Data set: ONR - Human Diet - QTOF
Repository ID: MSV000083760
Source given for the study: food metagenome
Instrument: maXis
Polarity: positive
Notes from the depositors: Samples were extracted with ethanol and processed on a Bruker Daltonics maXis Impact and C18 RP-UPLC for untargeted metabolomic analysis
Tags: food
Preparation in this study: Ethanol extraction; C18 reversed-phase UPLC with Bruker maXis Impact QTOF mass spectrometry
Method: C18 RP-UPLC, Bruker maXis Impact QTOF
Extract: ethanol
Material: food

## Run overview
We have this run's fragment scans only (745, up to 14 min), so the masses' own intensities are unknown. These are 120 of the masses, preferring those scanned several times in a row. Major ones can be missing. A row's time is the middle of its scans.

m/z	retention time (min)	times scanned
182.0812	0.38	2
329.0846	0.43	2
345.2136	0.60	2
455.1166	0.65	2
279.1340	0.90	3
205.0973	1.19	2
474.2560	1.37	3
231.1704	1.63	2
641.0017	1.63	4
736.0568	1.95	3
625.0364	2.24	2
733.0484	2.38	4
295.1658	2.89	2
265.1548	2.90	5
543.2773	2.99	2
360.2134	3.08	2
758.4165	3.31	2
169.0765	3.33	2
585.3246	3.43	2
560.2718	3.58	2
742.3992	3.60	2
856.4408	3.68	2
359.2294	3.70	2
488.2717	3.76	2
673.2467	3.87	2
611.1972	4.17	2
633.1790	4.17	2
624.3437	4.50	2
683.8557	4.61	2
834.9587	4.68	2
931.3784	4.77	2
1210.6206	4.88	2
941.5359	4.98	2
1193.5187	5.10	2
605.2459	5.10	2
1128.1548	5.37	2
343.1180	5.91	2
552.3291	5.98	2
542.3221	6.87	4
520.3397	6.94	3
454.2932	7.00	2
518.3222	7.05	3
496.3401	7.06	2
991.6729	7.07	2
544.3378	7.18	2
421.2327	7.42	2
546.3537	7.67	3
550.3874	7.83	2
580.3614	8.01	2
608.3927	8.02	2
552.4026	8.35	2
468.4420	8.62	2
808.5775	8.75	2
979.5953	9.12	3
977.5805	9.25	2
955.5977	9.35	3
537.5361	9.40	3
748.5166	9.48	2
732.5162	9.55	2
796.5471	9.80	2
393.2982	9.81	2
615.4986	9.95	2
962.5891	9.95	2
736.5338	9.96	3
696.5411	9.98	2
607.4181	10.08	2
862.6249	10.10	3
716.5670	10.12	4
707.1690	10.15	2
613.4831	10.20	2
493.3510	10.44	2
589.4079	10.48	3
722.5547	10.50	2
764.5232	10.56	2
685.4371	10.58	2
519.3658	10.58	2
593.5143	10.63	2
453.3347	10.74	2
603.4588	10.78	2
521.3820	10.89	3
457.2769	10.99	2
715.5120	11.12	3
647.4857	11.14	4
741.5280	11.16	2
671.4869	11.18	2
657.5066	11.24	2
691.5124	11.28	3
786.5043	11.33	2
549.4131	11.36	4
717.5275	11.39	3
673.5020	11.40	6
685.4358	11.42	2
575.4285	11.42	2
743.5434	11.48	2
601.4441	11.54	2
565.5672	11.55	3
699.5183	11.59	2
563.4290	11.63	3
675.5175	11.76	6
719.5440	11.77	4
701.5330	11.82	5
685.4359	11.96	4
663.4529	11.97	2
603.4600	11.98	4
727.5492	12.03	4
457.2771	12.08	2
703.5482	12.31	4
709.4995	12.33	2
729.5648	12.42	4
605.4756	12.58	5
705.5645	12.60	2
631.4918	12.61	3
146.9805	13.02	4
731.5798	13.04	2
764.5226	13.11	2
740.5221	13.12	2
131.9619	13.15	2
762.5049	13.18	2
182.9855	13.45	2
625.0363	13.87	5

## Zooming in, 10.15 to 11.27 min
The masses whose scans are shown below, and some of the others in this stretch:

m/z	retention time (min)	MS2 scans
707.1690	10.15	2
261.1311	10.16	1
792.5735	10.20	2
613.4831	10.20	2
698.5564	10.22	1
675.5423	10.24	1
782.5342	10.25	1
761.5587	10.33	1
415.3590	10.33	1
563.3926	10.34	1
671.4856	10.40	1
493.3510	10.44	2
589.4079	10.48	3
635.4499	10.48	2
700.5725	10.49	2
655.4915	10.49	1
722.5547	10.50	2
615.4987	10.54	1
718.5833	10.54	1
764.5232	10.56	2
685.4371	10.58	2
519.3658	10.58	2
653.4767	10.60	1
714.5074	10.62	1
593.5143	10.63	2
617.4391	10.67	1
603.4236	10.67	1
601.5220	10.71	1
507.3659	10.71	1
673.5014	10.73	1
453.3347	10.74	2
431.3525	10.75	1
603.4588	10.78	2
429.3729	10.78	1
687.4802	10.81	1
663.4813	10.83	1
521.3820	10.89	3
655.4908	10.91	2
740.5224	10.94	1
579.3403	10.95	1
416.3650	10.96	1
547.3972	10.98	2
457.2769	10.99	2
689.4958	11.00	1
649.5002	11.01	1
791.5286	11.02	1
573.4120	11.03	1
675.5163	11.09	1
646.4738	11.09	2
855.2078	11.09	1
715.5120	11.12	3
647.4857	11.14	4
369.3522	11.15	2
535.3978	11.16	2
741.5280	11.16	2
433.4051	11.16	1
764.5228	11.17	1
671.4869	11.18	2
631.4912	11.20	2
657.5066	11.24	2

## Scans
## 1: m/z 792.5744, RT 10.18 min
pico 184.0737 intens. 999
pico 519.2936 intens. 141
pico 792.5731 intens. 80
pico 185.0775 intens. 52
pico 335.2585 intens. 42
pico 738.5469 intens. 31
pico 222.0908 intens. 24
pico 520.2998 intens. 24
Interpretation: Probably PC 34:1;O2, C42H82NO10P, as [M+H]+.
Annotated peaks: 184.0737 C5H15NO4P+ | 335.2585 C21H35O3+ | 792.5731 C42H83NO10P+ precursor

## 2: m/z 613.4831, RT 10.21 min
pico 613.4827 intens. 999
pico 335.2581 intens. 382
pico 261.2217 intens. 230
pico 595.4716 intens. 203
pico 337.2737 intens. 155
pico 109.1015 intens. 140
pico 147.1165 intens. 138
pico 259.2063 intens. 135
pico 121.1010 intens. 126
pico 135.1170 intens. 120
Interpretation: Composition C39H65O5+; not identified further. Likely class: Glycerolipids.
Annotated peaks: 109.1015 C8H13+ | 121.1010 C9H13+ | 135.1170 C10H15+ | 147.1165 C11H15+ | 259.2063 C18H27O+ | 261.2217 C18H29O+ | 335.2581 C21H35O3+ | 337.2737 C21H37O3+ | 595.4716 C39H63O4+ loss of H2O | 613.4827 C39H65O5+ precursor

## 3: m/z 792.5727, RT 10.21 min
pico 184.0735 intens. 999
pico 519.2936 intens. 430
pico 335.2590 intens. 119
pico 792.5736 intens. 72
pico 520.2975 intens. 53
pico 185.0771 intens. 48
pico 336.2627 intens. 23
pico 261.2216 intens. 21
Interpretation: Probably PC 34:1;O2, C42H82NO10P, as [M+H]+. This scan alone may not settle the call.
Annotated peaks: 184.0735 C5H15NO4P+ | 335.2590 C21H35O3+ | 792.5736 C42H83NO10P+ precursor

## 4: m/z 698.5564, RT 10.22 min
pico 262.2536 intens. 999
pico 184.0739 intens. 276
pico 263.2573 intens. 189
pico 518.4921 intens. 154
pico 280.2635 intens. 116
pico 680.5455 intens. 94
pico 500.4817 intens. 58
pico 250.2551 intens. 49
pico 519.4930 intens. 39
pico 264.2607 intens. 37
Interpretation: C40H76NO8+; most likely C40H75NO8 as [M+H]+. No structure assigned. Likely class: Sphingolipids.
Annotated peaks: 262.2536 C18H32N+ | 280.2635 C18H34NO+ | 500.4817 C34H62NO+ loss of C6H14O7 | 680.5455 C40H74NO7+ loss of H2O

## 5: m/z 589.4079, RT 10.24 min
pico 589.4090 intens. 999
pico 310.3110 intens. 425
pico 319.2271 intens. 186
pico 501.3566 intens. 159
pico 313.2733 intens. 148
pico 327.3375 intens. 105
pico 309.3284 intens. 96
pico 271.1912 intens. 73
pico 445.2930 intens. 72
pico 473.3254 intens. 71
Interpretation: No confident match or formula.

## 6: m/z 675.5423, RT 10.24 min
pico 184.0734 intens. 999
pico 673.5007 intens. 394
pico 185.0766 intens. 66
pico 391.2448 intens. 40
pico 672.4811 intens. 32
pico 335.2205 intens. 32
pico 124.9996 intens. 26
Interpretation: Lipid: SM 32:1;O2 (C37H75N2O6P, [M+H]+).
Annotated peaks: 184.0734 C5H15NO4P+

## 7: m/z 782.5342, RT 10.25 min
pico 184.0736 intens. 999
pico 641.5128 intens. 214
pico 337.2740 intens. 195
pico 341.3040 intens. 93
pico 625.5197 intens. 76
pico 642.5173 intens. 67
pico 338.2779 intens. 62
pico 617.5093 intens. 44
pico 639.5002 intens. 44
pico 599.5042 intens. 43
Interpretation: Tentative composition C43H77NO9P+. Likely class: Glycerophospholipids.
Annotated peaks: 184.0736 C5H15NO4P+ | 337.2740 C21H37O3+ | 599.5042 C39H67O4+ loss of C4H10NO5P | 639.5002 C41H67O5+

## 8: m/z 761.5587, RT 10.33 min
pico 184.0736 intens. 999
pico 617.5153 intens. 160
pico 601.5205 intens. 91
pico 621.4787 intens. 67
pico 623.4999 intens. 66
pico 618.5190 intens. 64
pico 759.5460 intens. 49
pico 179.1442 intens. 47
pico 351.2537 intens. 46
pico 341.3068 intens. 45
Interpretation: Tentative composition C44H78N2O6P+.
Annotated peaks: 179.1442 C12H19O+ | 184.0736 C5H15NO4P+ | 341.3068 C21H41O3+

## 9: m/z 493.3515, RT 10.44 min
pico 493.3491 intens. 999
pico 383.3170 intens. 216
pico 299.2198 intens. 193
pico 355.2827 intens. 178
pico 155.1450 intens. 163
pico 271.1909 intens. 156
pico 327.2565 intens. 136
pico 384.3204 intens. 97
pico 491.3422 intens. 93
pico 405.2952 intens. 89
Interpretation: Tentative composition C27H50NaO6+. This scan alone may not settle the call.

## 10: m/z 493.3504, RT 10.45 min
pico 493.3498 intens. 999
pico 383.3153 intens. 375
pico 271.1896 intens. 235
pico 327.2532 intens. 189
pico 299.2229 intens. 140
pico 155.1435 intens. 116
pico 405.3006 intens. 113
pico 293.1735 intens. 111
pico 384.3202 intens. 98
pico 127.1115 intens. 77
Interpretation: C27H50NaO6+; most likely C27H50O6 as [M+Na]+. No structure assigned. Likely class: Glycerolipids.
Annotated peaks: 127.1115 C8H15O+ | 155.1435 C10H19O+ | 293.1735 C15H26NaO4+ | 299.2229 C17H31O4+ loss of C10H19NaO2 | 327.2532 C19H35O4+ loss of C8H15NaO2 | 383.3153 C23H43O4+ loss of C4H7NaO2 | 405.3006 C25H41O4+ | 493.3498 C27H50NaO6+ precursor

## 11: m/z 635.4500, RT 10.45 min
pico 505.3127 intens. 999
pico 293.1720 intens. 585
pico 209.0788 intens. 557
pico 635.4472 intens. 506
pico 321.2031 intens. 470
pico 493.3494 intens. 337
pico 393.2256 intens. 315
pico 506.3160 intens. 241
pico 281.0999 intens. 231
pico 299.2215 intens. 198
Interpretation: Ranked ion formulas (unconfirmed): C35H64NaO8+ 0.23.

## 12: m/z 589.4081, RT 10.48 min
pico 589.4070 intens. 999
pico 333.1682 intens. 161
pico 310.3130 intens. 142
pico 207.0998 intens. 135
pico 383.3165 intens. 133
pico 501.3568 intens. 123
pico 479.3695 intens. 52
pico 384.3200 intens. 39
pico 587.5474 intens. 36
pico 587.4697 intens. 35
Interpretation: Tentative composition C33H58NaO7+.
Annotated peaks: 207.0998 C10H16NaO3+ | 333.1682 C17H26NaO5+ | 383.3165 C23H43O4+ | 589.4070 C33H58NaO7+ precursor

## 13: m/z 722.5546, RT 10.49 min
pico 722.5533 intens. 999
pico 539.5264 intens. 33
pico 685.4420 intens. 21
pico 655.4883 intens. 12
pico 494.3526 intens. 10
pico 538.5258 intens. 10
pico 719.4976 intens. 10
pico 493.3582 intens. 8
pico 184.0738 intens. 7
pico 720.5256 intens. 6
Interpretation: Tentative composition C40H77NNaO8+. This scan alone may not settle the call.

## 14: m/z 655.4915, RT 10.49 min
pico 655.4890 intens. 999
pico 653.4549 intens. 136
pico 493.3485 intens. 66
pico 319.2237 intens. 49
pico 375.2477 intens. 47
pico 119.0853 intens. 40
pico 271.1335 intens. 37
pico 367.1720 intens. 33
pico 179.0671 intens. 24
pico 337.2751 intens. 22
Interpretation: Tentative composition C39H68NaO6+. This scan alone may not settle the call.

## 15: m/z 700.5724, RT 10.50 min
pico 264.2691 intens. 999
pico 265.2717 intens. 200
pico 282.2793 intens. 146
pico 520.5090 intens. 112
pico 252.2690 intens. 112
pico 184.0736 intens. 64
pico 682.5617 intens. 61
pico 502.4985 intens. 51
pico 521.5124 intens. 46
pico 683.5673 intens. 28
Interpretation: [M+H]+ of HexCer 18:1;O2/16:0, C40H77NO8 (rule-based lipid annotation). Double-bond positions are not determined.
Annotated peaks: 252.2690 C17H34N+ | 264.2691 C18H34N+ | 282.2793 C18H36NO+ | 502.4985 C34H64NO+ loss of C6H14O7 | 520.5090 C34H66NO2+ loss of C6H12O6 | 682.5617 C40H76NO7+ loss of H2O

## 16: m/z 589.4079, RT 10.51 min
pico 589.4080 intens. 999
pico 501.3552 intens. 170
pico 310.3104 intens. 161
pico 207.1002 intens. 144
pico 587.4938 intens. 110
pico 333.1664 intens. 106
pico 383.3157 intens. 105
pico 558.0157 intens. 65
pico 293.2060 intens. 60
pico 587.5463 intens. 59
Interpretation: Tentative composition C33H58NaO7+.

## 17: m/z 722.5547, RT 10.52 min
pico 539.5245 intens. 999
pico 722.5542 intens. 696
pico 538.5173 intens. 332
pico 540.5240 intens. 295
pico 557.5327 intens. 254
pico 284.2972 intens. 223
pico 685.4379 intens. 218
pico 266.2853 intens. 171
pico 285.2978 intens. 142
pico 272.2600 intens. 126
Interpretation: Appears at about the same time as scan 15, and together they fit one molecule, C40H77NO8, as [M+H]+ there and [M+Na]+ here. That would make the ion C40H77NNaO8+.

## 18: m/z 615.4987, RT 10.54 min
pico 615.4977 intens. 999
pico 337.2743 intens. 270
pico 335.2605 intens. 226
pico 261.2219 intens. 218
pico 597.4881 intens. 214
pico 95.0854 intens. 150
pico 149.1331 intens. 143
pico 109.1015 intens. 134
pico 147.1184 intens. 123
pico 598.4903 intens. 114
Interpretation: Tentative composition C39H67O5+.
Annotated peaks: 95.0854 C7H11+ | 109.1015 C8H13+ | 149.1331 C11H17+ | 261.2219 C18H29O+ | 337.2743 C21H37O3+ | 597.4881 C39H65O4+ loss of H2O | 615.4977 C39H67O5+ precursor

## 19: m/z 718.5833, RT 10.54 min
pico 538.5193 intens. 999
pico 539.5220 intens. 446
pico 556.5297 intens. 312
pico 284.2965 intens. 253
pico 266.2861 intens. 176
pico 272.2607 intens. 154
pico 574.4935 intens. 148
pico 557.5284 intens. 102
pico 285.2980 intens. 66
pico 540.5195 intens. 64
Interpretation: Probably HexCer 34:0;O3, C40H79NO9, as [M+H]+.
Annotated peaks: 538.5193 C34H68NO3+ loss of C6H12O6 | 556.5297 C34H70NO4+ loss of C6H10O5 | 557.5284 C38H69O2+

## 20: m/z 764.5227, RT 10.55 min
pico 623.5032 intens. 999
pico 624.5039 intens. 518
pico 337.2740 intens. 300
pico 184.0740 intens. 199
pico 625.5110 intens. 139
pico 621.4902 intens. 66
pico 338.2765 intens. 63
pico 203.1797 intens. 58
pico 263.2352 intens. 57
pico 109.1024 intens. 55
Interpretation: Composition C43H75NO8P+; not identified further. Likely class: Glycerophospholipids.
Annotated peaks: 184.0740 C5H15NO4P+ | 203.1797 C15H23+ | 337.2740 C21H37O3+ | 621.4902 C41H65O4+

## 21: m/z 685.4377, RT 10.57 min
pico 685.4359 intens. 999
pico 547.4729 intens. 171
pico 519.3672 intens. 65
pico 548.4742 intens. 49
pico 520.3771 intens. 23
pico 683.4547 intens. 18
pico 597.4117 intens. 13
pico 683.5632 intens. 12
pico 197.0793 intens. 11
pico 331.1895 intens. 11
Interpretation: Tentative composition C42H63NaO4P+. This ion alone may not settle the call.

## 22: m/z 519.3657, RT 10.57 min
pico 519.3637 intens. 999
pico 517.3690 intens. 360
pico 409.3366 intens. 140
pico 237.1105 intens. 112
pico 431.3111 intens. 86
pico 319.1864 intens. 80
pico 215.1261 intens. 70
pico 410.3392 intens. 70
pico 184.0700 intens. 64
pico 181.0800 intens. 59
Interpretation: Tentative composition C29H52NaO6+.

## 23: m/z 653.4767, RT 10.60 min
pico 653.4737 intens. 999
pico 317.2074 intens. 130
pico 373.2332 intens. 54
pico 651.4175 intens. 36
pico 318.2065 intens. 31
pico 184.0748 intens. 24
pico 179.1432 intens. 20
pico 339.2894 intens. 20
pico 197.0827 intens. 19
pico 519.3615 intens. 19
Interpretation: Composition C39H66NaO6+; not identified further. This ion alone may not settle the call.

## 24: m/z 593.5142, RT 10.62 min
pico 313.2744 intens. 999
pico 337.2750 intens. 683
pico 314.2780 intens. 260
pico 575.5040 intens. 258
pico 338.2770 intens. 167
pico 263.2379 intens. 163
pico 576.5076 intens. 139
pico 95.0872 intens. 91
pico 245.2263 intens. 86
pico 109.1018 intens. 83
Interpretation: C37H69O5+; most likely C37H68O5 as [M+H]+. No structure assigned. Likely class: Glycerolipids.
Annotated peaks: 109.1018 C8H13+ | 245.2263 C18H29+ | 263.2379 C18H31O+ | 313.2744 C19H37O3+ | 337.2750 C21H37O3+ | 575.5040 C37H67O4+ loss of H2O

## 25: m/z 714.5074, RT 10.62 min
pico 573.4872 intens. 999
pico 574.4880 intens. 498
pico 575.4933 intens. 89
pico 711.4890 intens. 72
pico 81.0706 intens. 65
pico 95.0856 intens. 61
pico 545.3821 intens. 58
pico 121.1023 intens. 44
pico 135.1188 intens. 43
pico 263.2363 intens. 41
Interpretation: Lipid: PE 34:3 (C39H72NO8P, [M+H]+).
Annotated peaks: 81.0706 C6H9+ | 95.0856 C7H11+ | 121.1023 C9H13+ | 573.4872 C37H65O4+ loss of C2H8NO4P

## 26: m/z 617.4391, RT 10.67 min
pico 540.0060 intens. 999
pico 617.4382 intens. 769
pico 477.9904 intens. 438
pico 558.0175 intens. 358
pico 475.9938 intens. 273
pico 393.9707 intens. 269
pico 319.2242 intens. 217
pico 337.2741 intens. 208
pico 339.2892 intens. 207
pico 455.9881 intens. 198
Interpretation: Tentative composition C35H62NaO7+. Some main peaks are unassigned, so the spectrum may be mixed.

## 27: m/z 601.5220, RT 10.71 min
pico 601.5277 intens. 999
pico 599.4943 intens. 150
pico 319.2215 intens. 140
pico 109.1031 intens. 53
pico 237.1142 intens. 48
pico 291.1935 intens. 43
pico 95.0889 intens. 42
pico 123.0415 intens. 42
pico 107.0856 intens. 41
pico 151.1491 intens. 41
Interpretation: Low-mass fragments fit 107.0856 C8H11+.

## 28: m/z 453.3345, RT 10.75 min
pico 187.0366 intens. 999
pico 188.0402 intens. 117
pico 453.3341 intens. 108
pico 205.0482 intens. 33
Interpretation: Tentative composition C28H46NaO3+.
Ranked candidates for C28H46O3 [M+Na]+: 0.11 Cc1c(O)cc2c(c1C=O)OC(C)(CCCC(C)CCCC(C)CCCC(C)C)CC2 | 0.10 Cc1cc(O)c(C=O)c2c1OC(C)(CCCC(C)CCCC(C)CCCC(C)C)CC2 | 0.06 CC(=O)c1c(O)ccc2c1OC(C)(CCCC(C)CCCC(C)CCCC(C)C)CC2 | 0.04 CC(=O)c1cc2c(cc1O)OC(C)(CCCC(C)CCCC(C)CCCC(C)C)CC2 | 0.69 something else
Annotated peaks: 187.0366 C9H8NaO3+ | 453.3341 C28H46NaO3+ precursor

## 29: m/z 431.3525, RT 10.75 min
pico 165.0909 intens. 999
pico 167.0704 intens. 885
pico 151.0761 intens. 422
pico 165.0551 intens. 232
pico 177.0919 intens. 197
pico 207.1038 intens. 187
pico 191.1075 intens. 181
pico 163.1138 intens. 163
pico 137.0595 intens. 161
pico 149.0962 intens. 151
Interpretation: Tentative composition C28H47O3+.
Ranked candidates for C28H46O3 [M+H]+: 0.11 CC1=C(C)C2=C(CCC(C)(CCCC(C)CCCC(C)CCCC(C)C)O2)C(=O)C1=O | 0.06 CC(=CCC1=C(O)C(C)=C(C)C(=O)C1=O)CCCC(C)CCCC(C)CCCC(C)C | 0.05 Cc1c(O)cc2c(c1C)OC(C)(CCCC(C)CCCC(C)CCCC(C)C)CC2=O | 0.03 Cc1c(O)cc2c(c1C=O)OC(C)(CCCC(C)CCCC(C)CCCC(C)C)CC2 | 0.75 something else
Annotated peaks: 137.0595 C8H9O2+ | 149.0962 C10H13O+ | 151.0761 C9H11O2+ | 165.0551 C9H9O3+ | 165.0909 C10H13O2+ | 167.0704 C9H11O3+ | 177.0919 C11H13O2+ | 191.1075 C12H15O2+

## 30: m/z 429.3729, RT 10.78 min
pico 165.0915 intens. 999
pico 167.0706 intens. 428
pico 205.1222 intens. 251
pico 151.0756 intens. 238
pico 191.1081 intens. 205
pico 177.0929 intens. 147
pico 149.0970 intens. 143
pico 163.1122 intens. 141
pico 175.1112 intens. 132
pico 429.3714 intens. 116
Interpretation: Tentative composition C29H49O2+.
Annotated peaks: 149.0970 C10H13O+ | 151.0756 C9H11O2+ | 163.1122 C11H15O+ | 165.0915 C10H13O2+ | 175.1112 C12H15O+ | 205.1222 C13H17O2+ | 429.3714 C29H49O2+ precursor

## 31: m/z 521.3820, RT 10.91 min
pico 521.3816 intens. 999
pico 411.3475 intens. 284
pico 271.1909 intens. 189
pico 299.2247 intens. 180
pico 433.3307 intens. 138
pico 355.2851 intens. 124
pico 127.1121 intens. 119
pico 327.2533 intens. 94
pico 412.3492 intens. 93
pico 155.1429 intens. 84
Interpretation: C29H54NaO6+; most likely C29H54O6 as [M+Na]+. No structure assigned. Likely class: Glycerolipids.
Annotated peaks: 127.1121 C8H15O+ | 155.1429 C10H19O+ | 271.1909 C15H27O4+ | 327.2533 C19H35O4+ loss of C10H19NaO2 | 355.2851 C21H39O4+ loss of C8H15NaO2 | 411.3475 C25H47O4+ loss of C4H7NaO2 | 521.3816 C29H54NaO6+ precursor

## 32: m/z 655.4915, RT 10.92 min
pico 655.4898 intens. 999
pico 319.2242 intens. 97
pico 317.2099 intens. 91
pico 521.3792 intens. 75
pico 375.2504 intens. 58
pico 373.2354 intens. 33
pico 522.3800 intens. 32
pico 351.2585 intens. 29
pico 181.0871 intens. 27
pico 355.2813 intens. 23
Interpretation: C39H68NaO6+; most likely C39H68O6 as [M+Na]+. No structure assigned. This scan alone may not settle the call.
Annotated peaks: 181.0871 C10H13O3+ | 317.2099 C18H30NaO3+ | 319.2242 C18H32NaO3+ | 355.2813 C19H40NaO4+ | 373.2354 C21H34NaO4+ | 375.2504 C21H36NaO4+ | 655.4898 C39H68NaO6+ precursor

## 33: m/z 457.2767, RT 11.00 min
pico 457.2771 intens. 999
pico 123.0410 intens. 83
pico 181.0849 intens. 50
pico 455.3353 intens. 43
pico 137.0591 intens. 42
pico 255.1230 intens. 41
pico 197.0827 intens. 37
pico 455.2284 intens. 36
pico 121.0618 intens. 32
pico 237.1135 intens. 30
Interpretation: Tentative composition C22H42NaO8+. This scan alone may not settle the call.

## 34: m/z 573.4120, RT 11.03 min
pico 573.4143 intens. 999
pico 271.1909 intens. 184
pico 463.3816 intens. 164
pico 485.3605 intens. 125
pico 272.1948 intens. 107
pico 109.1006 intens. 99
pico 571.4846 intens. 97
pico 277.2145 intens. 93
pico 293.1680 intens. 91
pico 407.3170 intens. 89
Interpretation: Tentative composition C33H58NaO6+.
Annotated peaks: 109.1006 C8H13+ | 271.1909 C15H27O4+ | 277.2145 C16H30NaO2+ | 407.3170 C25H43O4+ loss of C8H15NaO2 | 485.3605 C29H50NaO4+ loss of C4H8O2 | 573.4143 C33H58NaO6+ precursor

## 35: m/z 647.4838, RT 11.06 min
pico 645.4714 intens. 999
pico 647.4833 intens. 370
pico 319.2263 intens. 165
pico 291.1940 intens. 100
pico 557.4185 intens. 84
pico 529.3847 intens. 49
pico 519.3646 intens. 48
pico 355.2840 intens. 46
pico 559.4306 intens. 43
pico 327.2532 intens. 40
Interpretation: Tentative composition C37H68NaO7+. This scan alone may not settle the call.

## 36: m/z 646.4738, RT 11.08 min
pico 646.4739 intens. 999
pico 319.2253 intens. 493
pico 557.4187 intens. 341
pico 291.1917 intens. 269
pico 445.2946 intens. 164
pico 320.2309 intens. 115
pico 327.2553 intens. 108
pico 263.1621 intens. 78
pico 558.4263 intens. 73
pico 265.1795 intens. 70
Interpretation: No annotation.

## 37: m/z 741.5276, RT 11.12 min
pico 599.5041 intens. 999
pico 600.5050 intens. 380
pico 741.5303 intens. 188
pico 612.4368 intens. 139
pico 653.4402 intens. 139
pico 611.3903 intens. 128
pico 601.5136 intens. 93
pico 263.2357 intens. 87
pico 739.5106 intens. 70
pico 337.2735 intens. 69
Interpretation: Tentative composition C41H75NO8P+. Likely class: Glycerophospholipids. The selected precursor is its M+1 isotope peak.

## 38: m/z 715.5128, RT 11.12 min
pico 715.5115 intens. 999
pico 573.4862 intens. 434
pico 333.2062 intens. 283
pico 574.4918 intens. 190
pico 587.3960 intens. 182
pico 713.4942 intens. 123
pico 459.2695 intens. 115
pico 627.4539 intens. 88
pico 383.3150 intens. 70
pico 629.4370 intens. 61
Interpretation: Unknown.

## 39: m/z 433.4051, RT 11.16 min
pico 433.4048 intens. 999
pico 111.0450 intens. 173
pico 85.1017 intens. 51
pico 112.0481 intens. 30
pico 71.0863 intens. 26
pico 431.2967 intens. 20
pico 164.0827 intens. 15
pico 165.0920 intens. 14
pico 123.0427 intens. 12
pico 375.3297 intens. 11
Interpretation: [M+H]+ of C29H52O2; a weak lead is 5-Tricosyl-1,3-benzenediol, CCCCCCCCCCCCCCCCCCCCCCCc1cc(O)cc(O)c1 or something close to it. Likely class: Phenols.
Annotated peaks: 71.0863 C5H11+ | 85.1017 C6H13+ | 111.0450 C6H7O2+ | 165.0920 C10H13O2+ | 433.4048 C29H53O2+ precursor

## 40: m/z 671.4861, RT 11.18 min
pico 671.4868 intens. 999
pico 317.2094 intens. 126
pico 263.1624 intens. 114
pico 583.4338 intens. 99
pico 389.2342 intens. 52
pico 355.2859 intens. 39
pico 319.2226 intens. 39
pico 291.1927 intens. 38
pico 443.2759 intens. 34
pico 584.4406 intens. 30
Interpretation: Not annotated.

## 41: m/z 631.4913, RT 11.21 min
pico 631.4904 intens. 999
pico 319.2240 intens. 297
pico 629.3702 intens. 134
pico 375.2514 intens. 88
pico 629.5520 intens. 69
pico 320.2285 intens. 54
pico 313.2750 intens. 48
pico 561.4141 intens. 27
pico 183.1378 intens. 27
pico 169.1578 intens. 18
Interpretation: C37H68NaO6+; most likely C37H68O6 as [M+Na]+. No structure assigned. Likely class: Glycerolipids.
Annotated peaks: 183.1378 C11H19O2+ | 313.2750 C19H37O3+ | 319.2240 C18H32NaO3+ | 375.2514 C21H36NaO4+ | 561.4141 C32H58NaO6+ loss of C5H10 | 631.4904 C37H68NaO6+ precursor

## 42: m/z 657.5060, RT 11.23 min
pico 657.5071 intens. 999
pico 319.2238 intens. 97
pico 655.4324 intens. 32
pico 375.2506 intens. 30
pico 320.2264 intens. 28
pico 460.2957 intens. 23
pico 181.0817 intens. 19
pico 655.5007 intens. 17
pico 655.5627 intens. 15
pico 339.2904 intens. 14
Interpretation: C39H70NaO6+; most likely C39H70O6 as [M+Na]+. No structure assigned.

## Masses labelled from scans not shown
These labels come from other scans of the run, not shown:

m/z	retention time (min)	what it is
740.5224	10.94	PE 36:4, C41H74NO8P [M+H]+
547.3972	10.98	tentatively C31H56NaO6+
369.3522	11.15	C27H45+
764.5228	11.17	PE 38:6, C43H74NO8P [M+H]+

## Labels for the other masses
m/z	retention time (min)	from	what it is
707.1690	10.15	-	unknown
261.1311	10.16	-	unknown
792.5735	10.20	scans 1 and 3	likely PC 34:1;O2, C42H82NO10P [M+H]+
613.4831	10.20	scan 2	C39H65O5+
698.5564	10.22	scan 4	probably C40H75NO8 [M+H]+
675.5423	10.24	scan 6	SM 32:1;O2, C37H75N2O6P [M+H]+
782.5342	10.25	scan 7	tentatively C43H77NO9P+
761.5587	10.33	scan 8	tentatively C44H78N2O6P+
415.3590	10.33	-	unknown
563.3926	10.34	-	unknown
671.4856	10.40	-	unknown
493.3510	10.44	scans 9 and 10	probably C27H50O6 [M+Na]+
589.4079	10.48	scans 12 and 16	tentatively C33H58NaO7+
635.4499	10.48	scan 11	unknown
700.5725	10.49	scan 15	HexCer 18:1;O2/16:0, C40H77NO8 [M+H]+
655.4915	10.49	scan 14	tentatively C39H68NaO6+
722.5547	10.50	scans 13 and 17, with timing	probably [M+Na]+ of the molecule that gives 700.5725 (HexCer 18:1;O2/16:0)
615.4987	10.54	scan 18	tentatively C39H67O5+
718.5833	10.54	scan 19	likely HexCer 34:0;O3, C40H79NO9 [M+H]+
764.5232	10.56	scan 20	C43H75NO8P+
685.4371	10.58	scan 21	tentatively C42H63NaO4P+
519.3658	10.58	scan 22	tentatively C29H52NaO6+
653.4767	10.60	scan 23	probably C39H66NaO6+
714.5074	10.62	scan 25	PE 34:3, C39H72NO8P [M+H]+
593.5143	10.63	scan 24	probably C37H68O5 [M+H]+
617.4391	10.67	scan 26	tentatively C35H62NaO7+ (the spectrum may be mixed)
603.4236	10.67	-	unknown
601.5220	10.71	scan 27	unknown
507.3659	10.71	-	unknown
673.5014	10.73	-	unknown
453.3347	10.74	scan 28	tentatively C28H46NaO3+
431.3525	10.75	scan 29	tentatively C28H47O3+
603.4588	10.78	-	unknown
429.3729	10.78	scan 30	tentatively C29H49O2+
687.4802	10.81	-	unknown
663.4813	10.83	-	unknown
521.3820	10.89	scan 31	probably C29H54O6 [M+Na]+
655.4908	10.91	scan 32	probably C39H68O6 [M+Na]+
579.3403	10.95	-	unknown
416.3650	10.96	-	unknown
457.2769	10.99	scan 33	tentatively C22H42NaO8+
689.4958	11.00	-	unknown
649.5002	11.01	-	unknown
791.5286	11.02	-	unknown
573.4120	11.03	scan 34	tentatively C33H58NaO6+
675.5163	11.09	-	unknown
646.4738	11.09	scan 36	unknown
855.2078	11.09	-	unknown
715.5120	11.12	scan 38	unknown
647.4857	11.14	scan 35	tentatively C37H68NaO7+
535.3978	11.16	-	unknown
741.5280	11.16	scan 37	perhaps an isotope peak of C41H75NO8P+
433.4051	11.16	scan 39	tentatively 5-Tricosyl-1,3-benzenediol or an isomer, C29H52O2 [M+H]+
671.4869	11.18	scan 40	unknown
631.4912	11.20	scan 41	probably C37H68O6 [M+Na]+
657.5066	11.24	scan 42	probably C39H70O6 [M+Na]+

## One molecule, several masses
- At 10.49 min, 2 masses probably come from one molecule, HexCer 18:1;O2/16:0 (C40H77NO8): 700.5725 [M+H]+ and 722.5547 [M+Na]+.